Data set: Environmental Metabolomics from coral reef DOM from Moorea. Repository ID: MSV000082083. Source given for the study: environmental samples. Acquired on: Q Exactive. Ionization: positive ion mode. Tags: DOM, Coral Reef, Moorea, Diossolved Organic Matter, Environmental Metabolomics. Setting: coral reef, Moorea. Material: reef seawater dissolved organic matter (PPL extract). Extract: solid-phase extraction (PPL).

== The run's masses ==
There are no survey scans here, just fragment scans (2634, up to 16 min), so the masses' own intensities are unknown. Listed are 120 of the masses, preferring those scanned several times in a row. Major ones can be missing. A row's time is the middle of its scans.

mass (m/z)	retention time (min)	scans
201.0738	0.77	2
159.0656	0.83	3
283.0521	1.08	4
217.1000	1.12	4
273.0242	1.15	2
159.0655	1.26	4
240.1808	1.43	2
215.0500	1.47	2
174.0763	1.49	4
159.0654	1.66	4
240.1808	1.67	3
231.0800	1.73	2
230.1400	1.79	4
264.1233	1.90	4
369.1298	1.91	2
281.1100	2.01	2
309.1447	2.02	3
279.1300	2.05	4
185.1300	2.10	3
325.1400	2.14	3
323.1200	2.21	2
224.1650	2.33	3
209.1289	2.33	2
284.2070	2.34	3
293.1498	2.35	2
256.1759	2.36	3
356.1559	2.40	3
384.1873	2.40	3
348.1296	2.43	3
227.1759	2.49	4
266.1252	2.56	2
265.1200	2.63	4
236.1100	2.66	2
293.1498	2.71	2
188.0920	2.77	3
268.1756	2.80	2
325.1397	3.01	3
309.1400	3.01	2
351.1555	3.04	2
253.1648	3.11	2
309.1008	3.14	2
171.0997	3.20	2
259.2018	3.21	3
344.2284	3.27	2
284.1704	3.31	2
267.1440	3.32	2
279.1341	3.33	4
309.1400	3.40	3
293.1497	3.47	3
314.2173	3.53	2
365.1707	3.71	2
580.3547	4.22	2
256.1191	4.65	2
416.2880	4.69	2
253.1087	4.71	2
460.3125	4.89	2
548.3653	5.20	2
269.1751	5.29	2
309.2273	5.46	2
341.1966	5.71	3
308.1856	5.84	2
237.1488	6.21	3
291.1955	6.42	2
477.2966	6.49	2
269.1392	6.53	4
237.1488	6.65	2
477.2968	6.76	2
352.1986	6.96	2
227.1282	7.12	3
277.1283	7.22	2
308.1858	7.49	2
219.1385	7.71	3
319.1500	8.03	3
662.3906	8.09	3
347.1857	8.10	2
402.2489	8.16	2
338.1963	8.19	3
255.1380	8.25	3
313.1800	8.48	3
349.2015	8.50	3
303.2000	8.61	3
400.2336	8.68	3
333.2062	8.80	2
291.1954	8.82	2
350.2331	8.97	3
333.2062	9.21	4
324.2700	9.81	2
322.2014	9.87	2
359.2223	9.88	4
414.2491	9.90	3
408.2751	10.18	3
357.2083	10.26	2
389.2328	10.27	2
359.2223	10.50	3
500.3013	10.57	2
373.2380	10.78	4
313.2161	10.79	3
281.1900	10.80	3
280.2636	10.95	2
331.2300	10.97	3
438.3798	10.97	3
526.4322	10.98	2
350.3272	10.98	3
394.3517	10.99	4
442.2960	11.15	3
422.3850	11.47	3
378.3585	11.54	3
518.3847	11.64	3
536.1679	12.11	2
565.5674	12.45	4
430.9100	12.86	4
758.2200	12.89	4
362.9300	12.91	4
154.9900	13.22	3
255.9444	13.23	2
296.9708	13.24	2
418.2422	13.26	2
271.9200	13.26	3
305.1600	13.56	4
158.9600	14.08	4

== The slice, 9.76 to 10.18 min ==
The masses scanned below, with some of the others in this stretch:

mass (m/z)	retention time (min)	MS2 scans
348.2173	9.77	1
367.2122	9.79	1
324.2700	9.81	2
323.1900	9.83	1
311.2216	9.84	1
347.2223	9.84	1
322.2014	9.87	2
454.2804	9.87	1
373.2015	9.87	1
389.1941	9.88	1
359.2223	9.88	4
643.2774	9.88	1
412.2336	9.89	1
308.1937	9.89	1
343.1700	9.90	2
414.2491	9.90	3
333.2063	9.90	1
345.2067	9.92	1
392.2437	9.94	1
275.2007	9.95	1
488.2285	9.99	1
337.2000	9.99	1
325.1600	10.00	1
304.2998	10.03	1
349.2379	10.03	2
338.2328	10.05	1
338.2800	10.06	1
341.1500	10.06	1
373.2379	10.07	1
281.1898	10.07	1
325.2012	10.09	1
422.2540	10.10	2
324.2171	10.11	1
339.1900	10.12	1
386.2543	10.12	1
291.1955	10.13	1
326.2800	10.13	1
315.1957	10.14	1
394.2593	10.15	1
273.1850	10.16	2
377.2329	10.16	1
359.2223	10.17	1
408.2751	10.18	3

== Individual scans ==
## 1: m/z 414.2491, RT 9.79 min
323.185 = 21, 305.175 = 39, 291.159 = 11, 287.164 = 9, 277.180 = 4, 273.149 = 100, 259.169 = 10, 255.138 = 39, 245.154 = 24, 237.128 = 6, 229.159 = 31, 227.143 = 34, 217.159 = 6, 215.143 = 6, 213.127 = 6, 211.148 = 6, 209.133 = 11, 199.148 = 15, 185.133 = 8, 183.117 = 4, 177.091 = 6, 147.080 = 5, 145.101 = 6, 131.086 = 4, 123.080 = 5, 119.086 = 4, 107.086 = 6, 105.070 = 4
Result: Likely formula C21H32O7 ([M+NH4]+, ion C21H36NO7+). Much of the strong signal is not assigned to this ion.

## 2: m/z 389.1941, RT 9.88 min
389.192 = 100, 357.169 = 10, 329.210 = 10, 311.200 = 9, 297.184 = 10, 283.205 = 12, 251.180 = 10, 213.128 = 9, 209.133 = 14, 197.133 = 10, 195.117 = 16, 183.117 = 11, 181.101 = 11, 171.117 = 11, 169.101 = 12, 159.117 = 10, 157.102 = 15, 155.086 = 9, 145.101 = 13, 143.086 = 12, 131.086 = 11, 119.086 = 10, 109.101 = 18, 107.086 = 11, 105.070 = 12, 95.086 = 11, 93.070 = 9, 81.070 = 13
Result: Ion formula probably C20H30NaO6+.
Peak formulas, by exact mass: 389.192 C20H30NaO6+ precursor; 357.169 C19H26NaO5+ (loss of CH4O); 311.200 C19H28NaO2+ (loss of CH2O4); 251.180 C19H23+; 213.128 C15H17O+; 209.133 C16H17+; 197.133 C15H17+; 195.117 C15H15+; 183.117 C14H15+; 181.101 C14H13+; 171.117 C13H15+; 169.101 C13H13+; 159.117 C12H15+; 157.102 C12H13+; 155.086 C12H11+; 143.086 C11H11+; 119.086 C9H11+; 109.101 C8H13+; 107.086 C8H11+; 105.070 C8H9+; 95.086 C7H11+; 93.070 C7H9+; 81.070 C6H9+

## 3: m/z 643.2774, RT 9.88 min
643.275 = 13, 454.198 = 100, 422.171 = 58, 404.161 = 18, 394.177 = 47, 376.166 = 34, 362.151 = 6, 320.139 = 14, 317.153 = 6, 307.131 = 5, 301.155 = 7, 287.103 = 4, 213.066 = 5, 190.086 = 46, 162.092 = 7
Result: Likely formula C35H38N4O8 ([M+H]+, ion C35H39N4O8+). Likely class: Tetrapyrroles and derivatives.
Peak formulas, by exact mass: 643.275 C35H39N4O8+ precursor; 454.198 C24H28N3O6+; 422.171 C23H24N3O5+; 404.161 C23H22N3O4+; 394.177 C22H24N3O4+; 376.166 C22H22N3O3+; 362.151 C21H20N3O3+; 320.139 C19H18N3O2+; 301.155 C17H21N2O3+; 287.103 C15H15N2O4+; 213.066 C12H9N2O2+; 190.086 C11H12NO2+; 162.092 C10H12NO+

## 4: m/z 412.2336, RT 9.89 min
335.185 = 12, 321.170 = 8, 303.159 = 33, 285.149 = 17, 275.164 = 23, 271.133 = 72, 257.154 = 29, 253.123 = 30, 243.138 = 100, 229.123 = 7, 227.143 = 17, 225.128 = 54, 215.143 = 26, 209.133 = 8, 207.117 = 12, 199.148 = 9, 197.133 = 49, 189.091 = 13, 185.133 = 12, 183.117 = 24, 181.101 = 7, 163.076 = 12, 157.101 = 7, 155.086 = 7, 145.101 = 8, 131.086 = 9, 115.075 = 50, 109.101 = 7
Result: Likely formula C21H30O7 ([M+NH4]+, ion C21H34NO7+).
Peak formulas, by exact mass: 335.185 C19H27O5+ (loss of C2H7NO2); 321.170 C18H25O5+ (loss of C3H9NO2); 303.159 C18H23O4+; 285.149 C18H21O3+; 275.164 C17H23O3+; 225.128 C16H17O+; 215.143 C15H19O+; 209.133 C16H17+; 207.117 C16H15+; 199.148 C15H19+; 197.133 C15H17+; 189.091 C12H13O2+; 185.133 C14H17+; 183.117 C14H15+; 181.101 C14H13+; 163.076 C10H11O2+; 157.101 C12H13+; 155.086 C12H11+; 115.075 C6H11O2+; 109.101 C8H13+

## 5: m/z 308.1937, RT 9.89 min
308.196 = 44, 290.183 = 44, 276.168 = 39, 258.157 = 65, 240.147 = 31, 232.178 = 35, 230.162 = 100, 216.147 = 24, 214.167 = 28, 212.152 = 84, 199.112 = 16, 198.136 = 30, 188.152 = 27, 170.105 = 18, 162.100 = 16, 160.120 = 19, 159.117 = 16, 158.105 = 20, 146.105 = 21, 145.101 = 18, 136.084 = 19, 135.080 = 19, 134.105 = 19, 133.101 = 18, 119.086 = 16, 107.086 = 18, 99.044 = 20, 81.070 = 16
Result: Ion formula probably C18H27O4+. What was isolated is the M+1 isotope of that ion.

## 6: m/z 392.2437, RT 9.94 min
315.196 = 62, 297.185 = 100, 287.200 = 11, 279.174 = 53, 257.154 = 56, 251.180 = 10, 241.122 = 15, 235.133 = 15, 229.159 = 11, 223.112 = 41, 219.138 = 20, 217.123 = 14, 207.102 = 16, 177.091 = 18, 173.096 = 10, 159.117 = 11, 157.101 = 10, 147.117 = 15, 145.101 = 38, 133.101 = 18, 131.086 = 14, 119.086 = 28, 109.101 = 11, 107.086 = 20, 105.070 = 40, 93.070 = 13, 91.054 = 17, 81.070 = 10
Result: The ion is C22H34NO5+.
Peak formulas, by exact mass: 315.196 C20H27O3+ (loss of C2H7NO2); 297.185 C20H25O2+; 287.200 C19H27O2+; 279.174 C20H23O+; 257.154 C17H21O2+; 251.180 C19H23+; 235.133 C14H19O3+; 229.159 C16H21O+; 219.138 C14H19O2+; 217.123 C14H17O2+; 207.102 C12H15O3+; 177.091 C11H13O2+; 173.096 C12H13O+; 159.117 C12H15+; 157.101 C12H13+; 147.117 C11H15+; 133.101 C10H13+; 119.086 C9H11+; 109.101 C8H13+; 107.086 C8H11+; 105.070 C8H9+; 93.070 C7H9+; 91.054 C7H7+; 81.070 C6H9+

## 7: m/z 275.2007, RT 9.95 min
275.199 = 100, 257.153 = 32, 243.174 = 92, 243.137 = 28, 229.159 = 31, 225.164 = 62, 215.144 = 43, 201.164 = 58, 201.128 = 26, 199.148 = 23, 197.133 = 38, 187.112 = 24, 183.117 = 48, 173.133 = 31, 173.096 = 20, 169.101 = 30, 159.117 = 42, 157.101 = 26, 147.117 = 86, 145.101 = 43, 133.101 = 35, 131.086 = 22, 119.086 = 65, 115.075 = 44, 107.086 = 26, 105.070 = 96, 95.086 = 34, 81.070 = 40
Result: Neutral losses: CH4O to 243.174, C2H6O to 229.159. Low-mass fragments fit 173.133 C13H17+, 159.117 C12H15+, 157.101 C12H13+, 147.117 C11H15+, 133.101 C10H13+, 119.086 C9H11+, 115.075 C6H11O2+, 107.086 C8H11+, 105.070 C8H9+, 95.086 C7H11+, 81.070 C6H9+.

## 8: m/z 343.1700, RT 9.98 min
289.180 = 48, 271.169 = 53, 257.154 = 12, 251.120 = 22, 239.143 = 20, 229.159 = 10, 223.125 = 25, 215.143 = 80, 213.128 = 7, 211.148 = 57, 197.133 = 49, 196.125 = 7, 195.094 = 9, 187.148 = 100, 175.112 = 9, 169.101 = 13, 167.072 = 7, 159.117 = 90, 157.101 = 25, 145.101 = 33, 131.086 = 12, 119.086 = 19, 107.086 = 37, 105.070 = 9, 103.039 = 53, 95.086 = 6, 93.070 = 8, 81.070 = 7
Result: Formula candidates: C24H23O2+ 0.65. If C24H23O2+: fragment formulas: 239.143 C17H19O+, 213.128 C15H17O+, 211.148 C16H19+, 197.133 C15H17+, 175.112 C12H15O+, 169.101 C13H13+, 159.117 C12H15+, 157.101 C12H13+, 119.086 C9H11+, 107.086 C8H11+, 105.070 C8H9+, 95.086 C7H11+, 93.070 C7H9+, 81.070 C6H9+.

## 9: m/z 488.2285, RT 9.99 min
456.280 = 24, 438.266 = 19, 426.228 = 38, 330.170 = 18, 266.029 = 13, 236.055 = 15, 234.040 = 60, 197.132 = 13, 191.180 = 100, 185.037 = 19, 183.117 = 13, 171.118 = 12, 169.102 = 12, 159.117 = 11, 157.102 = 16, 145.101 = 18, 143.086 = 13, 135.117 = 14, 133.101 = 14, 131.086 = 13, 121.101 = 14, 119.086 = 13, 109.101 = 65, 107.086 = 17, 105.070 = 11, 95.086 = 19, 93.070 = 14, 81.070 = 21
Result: The ion is C26H34NO8+.
Peak formulas, by exact mass: 426.228 C25H32NO5+ (loss of CH2O3); 330.170 C19H24NO4+; 236.055 C11H10NO5+; 234.040 C11H8NO5+; 197.132 C15H17+; 191.180 C14H23+; 183.117 C14H15+; 171.118 C13H15+; 169.102 C13H13+; 159.117 C12H15+; 157.102 C12H13+; 143.086 C11H11+; 135.117 C10H15+; 133.101 C10H13+; 121.101 C9H13+; 119.086 C9H11+; 109.101 C8H13+; 107.086 C8H11+; 105.070 C8H9+; 95.086 C7H11+; 93.070 C7H9+; 81.070 C6H9+

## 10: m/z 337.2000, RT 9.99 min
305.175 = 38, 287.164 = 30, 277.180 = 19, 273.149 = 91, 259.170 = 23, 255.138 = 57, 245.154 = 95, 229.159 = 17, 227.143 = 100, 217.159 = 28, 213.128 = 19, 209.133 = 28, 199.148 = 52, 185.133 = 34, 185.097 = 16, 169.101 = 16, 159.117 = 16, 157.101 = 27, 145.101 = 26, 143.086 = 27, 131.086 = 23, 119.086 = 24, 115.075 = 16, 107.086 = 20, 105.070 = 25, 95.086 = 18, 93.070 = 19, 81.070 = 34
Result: Likely formula C19H28O5 ([M+H]+, ion C19H29O5+).
Peak formulas, by exact mass: 305.175 C18H25O4+ (loss of CH4O); 287.164 C18H23O3+; 277.180 C17H25O3+ (loss of C2H4O2); 273.149 C17H21O3+; 259.170 C17H23O2+ (loss of C2H6O3); 255.138 C17H19O2+; 245.154 C16H21O2+ (loss of C3H8O3); 229.159 C16H21O+; 227.143 C16H19O+; 217.159 C15H21O+; 209.133 C16H17+; 199.148 C15H19+; 185.133 C14H17+; 185.097 C13H13O+; 169.101 C13H13+; 159.117 C12H15+; 157.101 C12H13+; 143.086 C11H11+; 119.086 C9H11+; 115.075 C6H11O2+; 107.086 C8H11+; 105.070 C8H9+; 95.086 C7H11+; 93.070 C7H9+; 81.070 C6H9+

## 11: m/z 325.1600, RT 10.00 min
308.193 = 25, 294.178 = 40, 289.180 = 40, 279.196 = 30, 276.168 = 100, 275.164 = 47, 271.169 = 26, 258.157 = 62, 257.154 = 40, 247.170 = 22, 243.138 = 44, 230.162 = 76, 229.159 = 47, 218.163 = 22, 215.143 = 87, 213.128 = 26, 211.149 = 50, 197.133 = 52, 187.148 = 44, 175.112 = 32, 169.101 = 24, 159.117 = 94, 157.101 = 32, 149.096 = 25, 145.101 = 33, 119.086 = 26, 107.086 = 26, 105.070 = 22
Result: Low-mass fragments fit 159.117 C12H15+, 157.101 C12H13+, 149.096 C10H13O+, 119.086 C9H11+, 107.086 C8H11+, 105.070 C8H9+.

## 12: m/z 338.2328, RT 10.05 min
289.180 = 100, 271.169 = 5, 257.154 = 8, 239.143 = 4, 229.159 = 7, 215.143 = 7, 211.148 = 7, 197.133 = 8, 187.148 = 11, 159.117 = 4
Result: Likely formula C19H28O4 ([M+NH4]+, ion C19H32NO4+).
Peak formulas, by exact mass: 289.180 C18H25O3+; 271.169 C18H23O2+; 257.154 C17H21O2+; 239.143 C17H19O+; 229.159 C16H21O+; 211.148 C16H19+; 187.148 C14H19+; 159.117 C12H15+

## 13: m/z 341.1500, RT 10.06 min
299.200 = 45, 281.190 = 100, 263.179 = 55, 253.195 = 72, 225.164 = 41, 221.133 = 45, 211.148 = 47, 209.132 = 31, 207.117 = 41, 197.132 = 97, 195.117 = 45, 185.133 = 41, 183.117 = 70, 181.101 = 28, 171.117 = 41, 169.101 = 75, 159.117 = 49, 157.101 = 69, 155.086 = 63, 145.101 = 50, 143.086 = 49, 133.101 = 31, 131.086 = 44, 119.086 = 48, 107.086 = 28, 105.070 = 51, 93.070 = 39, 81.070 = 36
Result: Low-mass fragments fit 171.117 C13H15+, 169.101 C13H13+, 159.117 C12H15+, 157.101 C12H13+, 155.086 C12H11+, 143.086 C11H11+, 133.101 C10H13+, 119.086 C9H11+, 107.086 C8H11+, 105.070 C8H9+, 93.070 C7H9+, 81.070 C6H9+.

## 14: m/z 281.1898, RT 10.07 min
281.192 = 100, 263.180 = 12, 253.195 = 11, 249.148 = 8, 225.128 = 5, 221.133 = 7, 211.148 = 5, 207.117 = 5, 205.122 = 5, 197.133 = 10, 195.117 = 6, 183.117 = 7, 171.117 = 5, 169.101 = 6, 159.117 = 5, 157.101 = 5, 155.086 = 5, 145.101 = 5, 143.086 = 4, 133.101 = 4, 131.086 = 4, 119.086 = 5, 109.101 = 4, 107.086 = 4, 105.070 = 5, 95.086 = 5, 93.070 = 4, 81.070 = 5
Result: The ion is C20H25O+.
Peak formulas, by exact mass: 281.192 C20H25O+ precursor; 263.180 C20H23+ (loss of H2O); 253.195 C19H25+ (loss of CO); 225.128 C16H17O+ (loss of C4H8); 221.133 C17H17+ (loss of C3H8O); 211.148 C16H19+ (loss of C4H6O); 207.117 C16H15+ (loss of C4H10O); 197.133 C15H17+ (loss of C5H8O); 195.117 C15H15+ (loss of C5H10O); 183.117 C14H15+ (loss of C6H10O); 171.117 C13H15+; 169.101 C13H13+; 159.117 C12H15+; 157.101 C12H13+; 155.086 C12H11+; 143.086 C11H11+; 133.101 C10H13+; 119.086 C9H11+; 109.101 C8H13+; 107.086 C8H11+; 105.070 C8H9+; 95.086 C7H11+; 93.070 C7H9+; 81.070 C6H9+

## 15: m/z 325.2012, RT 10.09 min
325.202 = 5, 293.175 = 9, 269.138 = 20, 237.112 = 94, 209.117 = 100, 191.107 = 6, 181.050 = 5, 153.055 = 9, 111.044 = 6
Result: Likely formula C18H28O5 ([M+H]+, ion C18H29O5+).
Peak formulas, by exact mass: 325.202 C18H29O5+ precursor; 293.175 C17H25O4+ (loss of CH4O); 269.138 C14H21O5+ (loss of C4H8); 237.112 C13H17O4+ (loss of C5H12O); 209.117 C12H17O3+; 191.107 C12H15O2+; 181.050 C9H9O4+; 153.055 C8H9O3+; 111.044 C6H7O2+

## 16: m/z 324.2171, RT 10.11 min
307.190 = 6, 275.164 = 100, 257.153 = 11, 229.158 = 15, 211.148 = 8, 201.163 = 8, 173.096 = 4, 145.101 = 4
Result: Likely formula C18H26O4 ([M+NH4]+, ion C18H30NO4+).

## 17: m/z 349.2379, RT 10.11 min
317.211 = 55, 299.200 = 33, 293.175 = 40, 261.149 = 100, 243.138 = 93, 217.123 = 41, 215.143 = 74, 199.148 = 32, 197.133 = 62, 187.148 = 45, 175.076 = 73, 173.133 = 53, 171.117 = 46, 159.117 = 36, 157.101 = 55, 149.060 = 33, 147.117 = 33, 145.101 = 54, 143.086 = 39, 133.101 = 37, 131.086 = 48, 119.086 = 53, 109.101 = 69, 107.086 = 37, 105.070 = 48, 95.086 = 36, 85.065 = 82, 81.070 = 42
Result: Ion formula probably C21H33O4+.
Peak formulas, by exact mass: 317.211 C20H29O3+ (loss of CH4O); 299.200 C20H27O2+; 293.175 C17H25O4+ (loss of C4H8); 261.149 C16H21O3+ (loss of C5H12O); 217.123 C14H17O2+; 215.143 C15H19O+; 199.148 C15H19+; 187.148 C14H19+; 175.076 C11H11O2+; 173.133 C13H17+; 171.117 C13H15+; 159.117 C12H15+; 157.101 C12H13+; 149.060 C9H9O2+; 147.117 C11H15+; 143.086 C11H11+; 133.101 C10H13+; 119.086 C9H11+; 109.101 C8H13+; 107.086 C8H11+; 105.070 C8H9+; 95.086 C7H11+; 85.065 C5H9O+; 81.070 C6H9+

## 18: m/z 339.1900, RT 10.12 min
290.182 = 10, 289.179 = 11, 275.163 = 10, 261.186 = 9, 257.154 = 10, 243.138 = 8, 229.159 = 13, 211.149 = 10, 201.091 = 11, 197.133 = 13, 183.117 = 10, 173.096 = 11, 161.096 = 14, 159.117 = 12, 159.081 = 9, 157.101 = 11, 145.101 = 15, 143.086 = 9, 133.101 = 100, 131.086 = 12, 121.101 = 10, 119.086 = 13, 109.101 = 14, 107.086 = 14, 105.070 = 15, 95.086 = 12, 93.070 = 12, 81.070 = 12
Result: Low-mass fragments fit 159.117 C12H15+, 157.101 C12H13+, 143.086 C11H11+, 133.101 C10H13+, 121.101 C9H13+, 119.086 C9H11+, 109.101 C8H13+, 107.086 C8H11+, 105.070 C8H9+, 95.086 C7H11+, 93.070 C7H9+, 81.070 C6H9+.

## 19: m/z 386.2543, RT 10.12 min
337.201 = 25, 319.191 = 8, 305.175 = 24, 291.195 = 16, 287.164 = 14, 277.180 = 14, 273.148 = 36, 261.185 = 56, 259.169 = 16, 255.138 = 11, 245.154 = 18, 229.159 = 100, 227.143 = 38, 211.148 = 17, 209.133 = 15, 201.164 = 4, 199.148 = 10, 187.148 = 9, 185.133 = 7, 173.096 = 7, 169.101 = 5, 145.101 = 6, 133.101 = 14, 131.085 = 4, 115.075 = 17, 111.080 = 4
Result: Likely formula C20H32O6 ([M+NH4]+, ion C20H36NO6+). This scan alone may not settle the call.
Peak formulas, by exact mass: 337.201 C19H29O5+; 319.191 C19H27O4+; 305.175 C18H25O4+; 291.195 C18H27O3+; 287.164 C18H23O3+; 277.180 C17H25O3+; 273.148 C17H21O3+; 261.185 C17H25O2+; 259.169 C17H23O2+; 255.138 C17H19O2+; 211.148 C16H19+; 209.133 C16H17+; 201.164 C15H21+; 199.148 C15H19+; 187.148 C14H19+; 185.133 C14H17+; 173.096 C12H13O+; 169.101 C13H13+; 133.101 C10H13+; 115.075 C6H11O2+; 111.080 C7H11O+

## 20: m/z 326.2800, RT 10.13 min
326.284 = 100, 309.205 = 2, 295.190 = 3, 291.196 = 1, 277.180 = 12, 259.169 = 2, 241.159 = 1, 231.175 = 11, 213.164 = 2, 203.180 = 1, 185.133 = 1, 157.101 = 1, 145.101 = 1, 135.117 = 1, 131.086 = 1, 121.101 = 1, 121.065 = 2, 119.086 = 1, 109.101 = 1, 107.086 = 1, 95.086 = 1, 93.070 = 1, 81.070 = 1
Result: Low-mass fragments fit 121.101 C9H13+, 121.065 C8H9O+, 109.101 C8H13+, 107.086 C8H11+, 95.086 C7H11+, 81.070 C6H9+.

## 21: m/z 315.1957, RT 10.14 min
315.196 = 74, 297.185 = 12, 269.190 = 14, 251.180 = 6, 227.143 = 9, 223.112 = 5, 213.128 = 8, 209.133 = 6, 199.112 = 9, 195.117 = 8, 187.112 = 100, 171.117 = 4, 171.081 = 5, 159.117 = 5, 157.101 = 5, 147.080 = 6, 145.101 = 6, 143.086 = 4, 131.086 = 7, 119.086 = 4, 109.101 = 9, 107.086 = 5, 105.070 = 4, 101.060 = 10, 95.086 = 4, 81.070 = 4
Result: Formula C20H26O3, ion [M+H]+. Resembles 1,4a-dimethyl-9-oxo-7-propan-2-yl-3,4,10,10a-tetrahydro-2H-phenanthrene-1-carboxylic acid (CC(C)c1ccc2c(c1)C(=O)CC1C(C)(C(=O)O)CCCC21C) but not peak for peak; possibly an isomer.
Peak formulas, by exact mass: 315.196 C20H27O3+ precursor; 269.190 C19H25O+ (loss of CH2O2); 251.180 C19H23+ (loss of CH2O2 + H2O); 227.143 C16H19O+ (loss of C4H8O2); 213.128 C15H17O+; 209.133 C16H17+; 199.112 C14H15O+; 187.112 C13H15O+; 171.117 C13H15+; 171.081 C12H11O+; 159.117 C12H15+; 147.080 C10H11O+; 143.086 C11H11+; 109.101 C8H13+; 107.086 C8H11+; 81.070 C6H9+

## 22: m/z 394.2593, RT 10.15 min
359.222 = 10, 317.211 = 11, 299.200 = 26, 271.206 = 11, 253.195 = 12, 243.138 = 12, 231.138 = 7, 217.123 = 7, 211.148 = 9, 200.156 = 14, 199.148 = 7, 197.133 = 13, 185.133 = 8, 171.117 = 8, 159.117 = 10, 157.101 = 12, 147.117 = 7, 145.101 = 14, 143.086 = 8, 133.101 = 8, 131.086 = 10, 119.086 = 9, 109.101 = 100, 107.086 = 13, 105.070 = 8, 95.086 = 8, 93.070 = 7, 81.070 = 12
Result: Likely formula C22H32O5 ([M+NH4]+, ion C22H36NO5+).
Peak formulas, by exact mass: 359.222 C22H31O4+ (loss of H2O + NH3); 317.211 C20H29O3+ (loss of C2H7NO2); 299.200 C20H27O2+; 271.206 C19H27O+; 253.195 C19H25+; 231.138 C15H19O2+; 217.123 C14H17O2+; 211.148 C16H19+; 200.156 C15H20+•; 199.148 C15H19+; 197.133 C15H17+; 185.133 C14H17+; 171.117 C13H15+; 159.117 C12H15+; 157.101 C12H13+; 147.117 C11H15+; 143.086 C11H11+; 133.101 C10H13+; 119.086 C9H11+; 109.101 C8H13+; 107.086 C8H11+; 105.070 C8H9+; 95.086 C7H11+; 93.070 C7H9+; 81.070 C6H9+

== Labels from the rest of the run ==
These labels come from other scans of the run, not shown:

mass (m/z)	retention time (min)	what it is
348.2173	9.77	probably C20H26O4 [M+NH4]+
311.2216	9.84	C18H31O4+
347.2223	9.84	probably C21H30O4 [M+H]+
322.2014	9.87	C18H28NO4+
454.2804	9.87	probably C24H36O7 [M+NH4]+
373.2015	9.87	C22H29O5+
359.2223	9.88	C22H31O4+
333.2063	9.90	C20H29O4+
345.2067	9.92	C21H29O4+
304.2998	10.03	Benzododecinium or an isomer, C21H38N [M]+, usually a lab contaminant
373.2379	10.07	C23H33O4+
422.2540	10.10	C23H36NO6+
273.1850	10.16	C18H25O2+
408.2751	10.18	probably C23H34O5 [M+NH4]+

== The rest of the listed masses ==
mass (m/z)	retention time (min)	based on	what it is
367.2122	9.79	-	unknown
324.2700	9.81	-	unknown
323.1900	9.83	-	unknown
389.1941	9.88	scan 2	tentatively C20H30NaO6+
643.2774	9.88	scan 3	probably C35H38N4O8 [M+H]+
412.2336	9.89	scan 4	probably C21H30O7 [M+NH4]+
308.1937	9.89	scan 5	perhaps an isotope peak of C18H27O4+
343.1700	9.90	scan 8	unknown
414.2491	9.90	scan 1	probably C21H32O7 [M+NH4]+ (the spectrum may be mixed)
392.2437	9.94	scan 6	C22H34NO5+
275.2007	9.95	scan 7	unknown
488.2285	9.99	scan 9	C26H34NO8+
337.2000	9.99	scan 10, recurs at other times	probably C19H28O5 [M+H]+ (perhaps background, or a peak's tail)
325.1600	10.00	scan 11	unknown
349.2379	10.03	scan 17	tentatively C21H33O4+
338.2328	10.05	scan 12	probably C19H28O4 [M+NH4]+
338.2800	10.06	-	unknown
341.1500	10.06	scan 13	unknown
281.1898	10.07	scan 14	C20H25O+
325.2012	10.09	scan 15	probably C18H28O5 [M+H]+
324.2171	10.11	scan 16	probably C18H26O4 [M+NH4]+
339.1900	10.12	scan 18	unknown
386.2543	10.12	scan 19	probably C20H32O6 [M+NH4]+
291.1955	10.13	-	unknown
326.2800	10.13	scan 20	unknown
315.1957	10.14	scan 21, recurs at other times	tentatively 1,4a-dimethyl-9-oxo-7-propan-2-yl-3,4,10,10a-tetrahydro-2H-phenanthrene-1-carboxylic acid or an isomer, C20H26O3 [M+H]+ (perhaps background, or a peak's tail)
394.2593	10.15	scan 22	probably C22H32O5 [M+NH4]+
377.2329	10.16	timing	probably [M+H]+ of the molecule that gives 394.2593 (C22H32O5)
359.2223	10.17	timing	probably [M+H-H2O]+ of the molecule that gives 394.2593 (C22H32O5)

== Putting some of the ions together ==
- At 10.15 min, 3 masses probably come from one molecule, C22H32O5: 394.2593 [M+NH4]+, 377.2329 [M+H]+ and 359.2223 [M+H-H2O]+.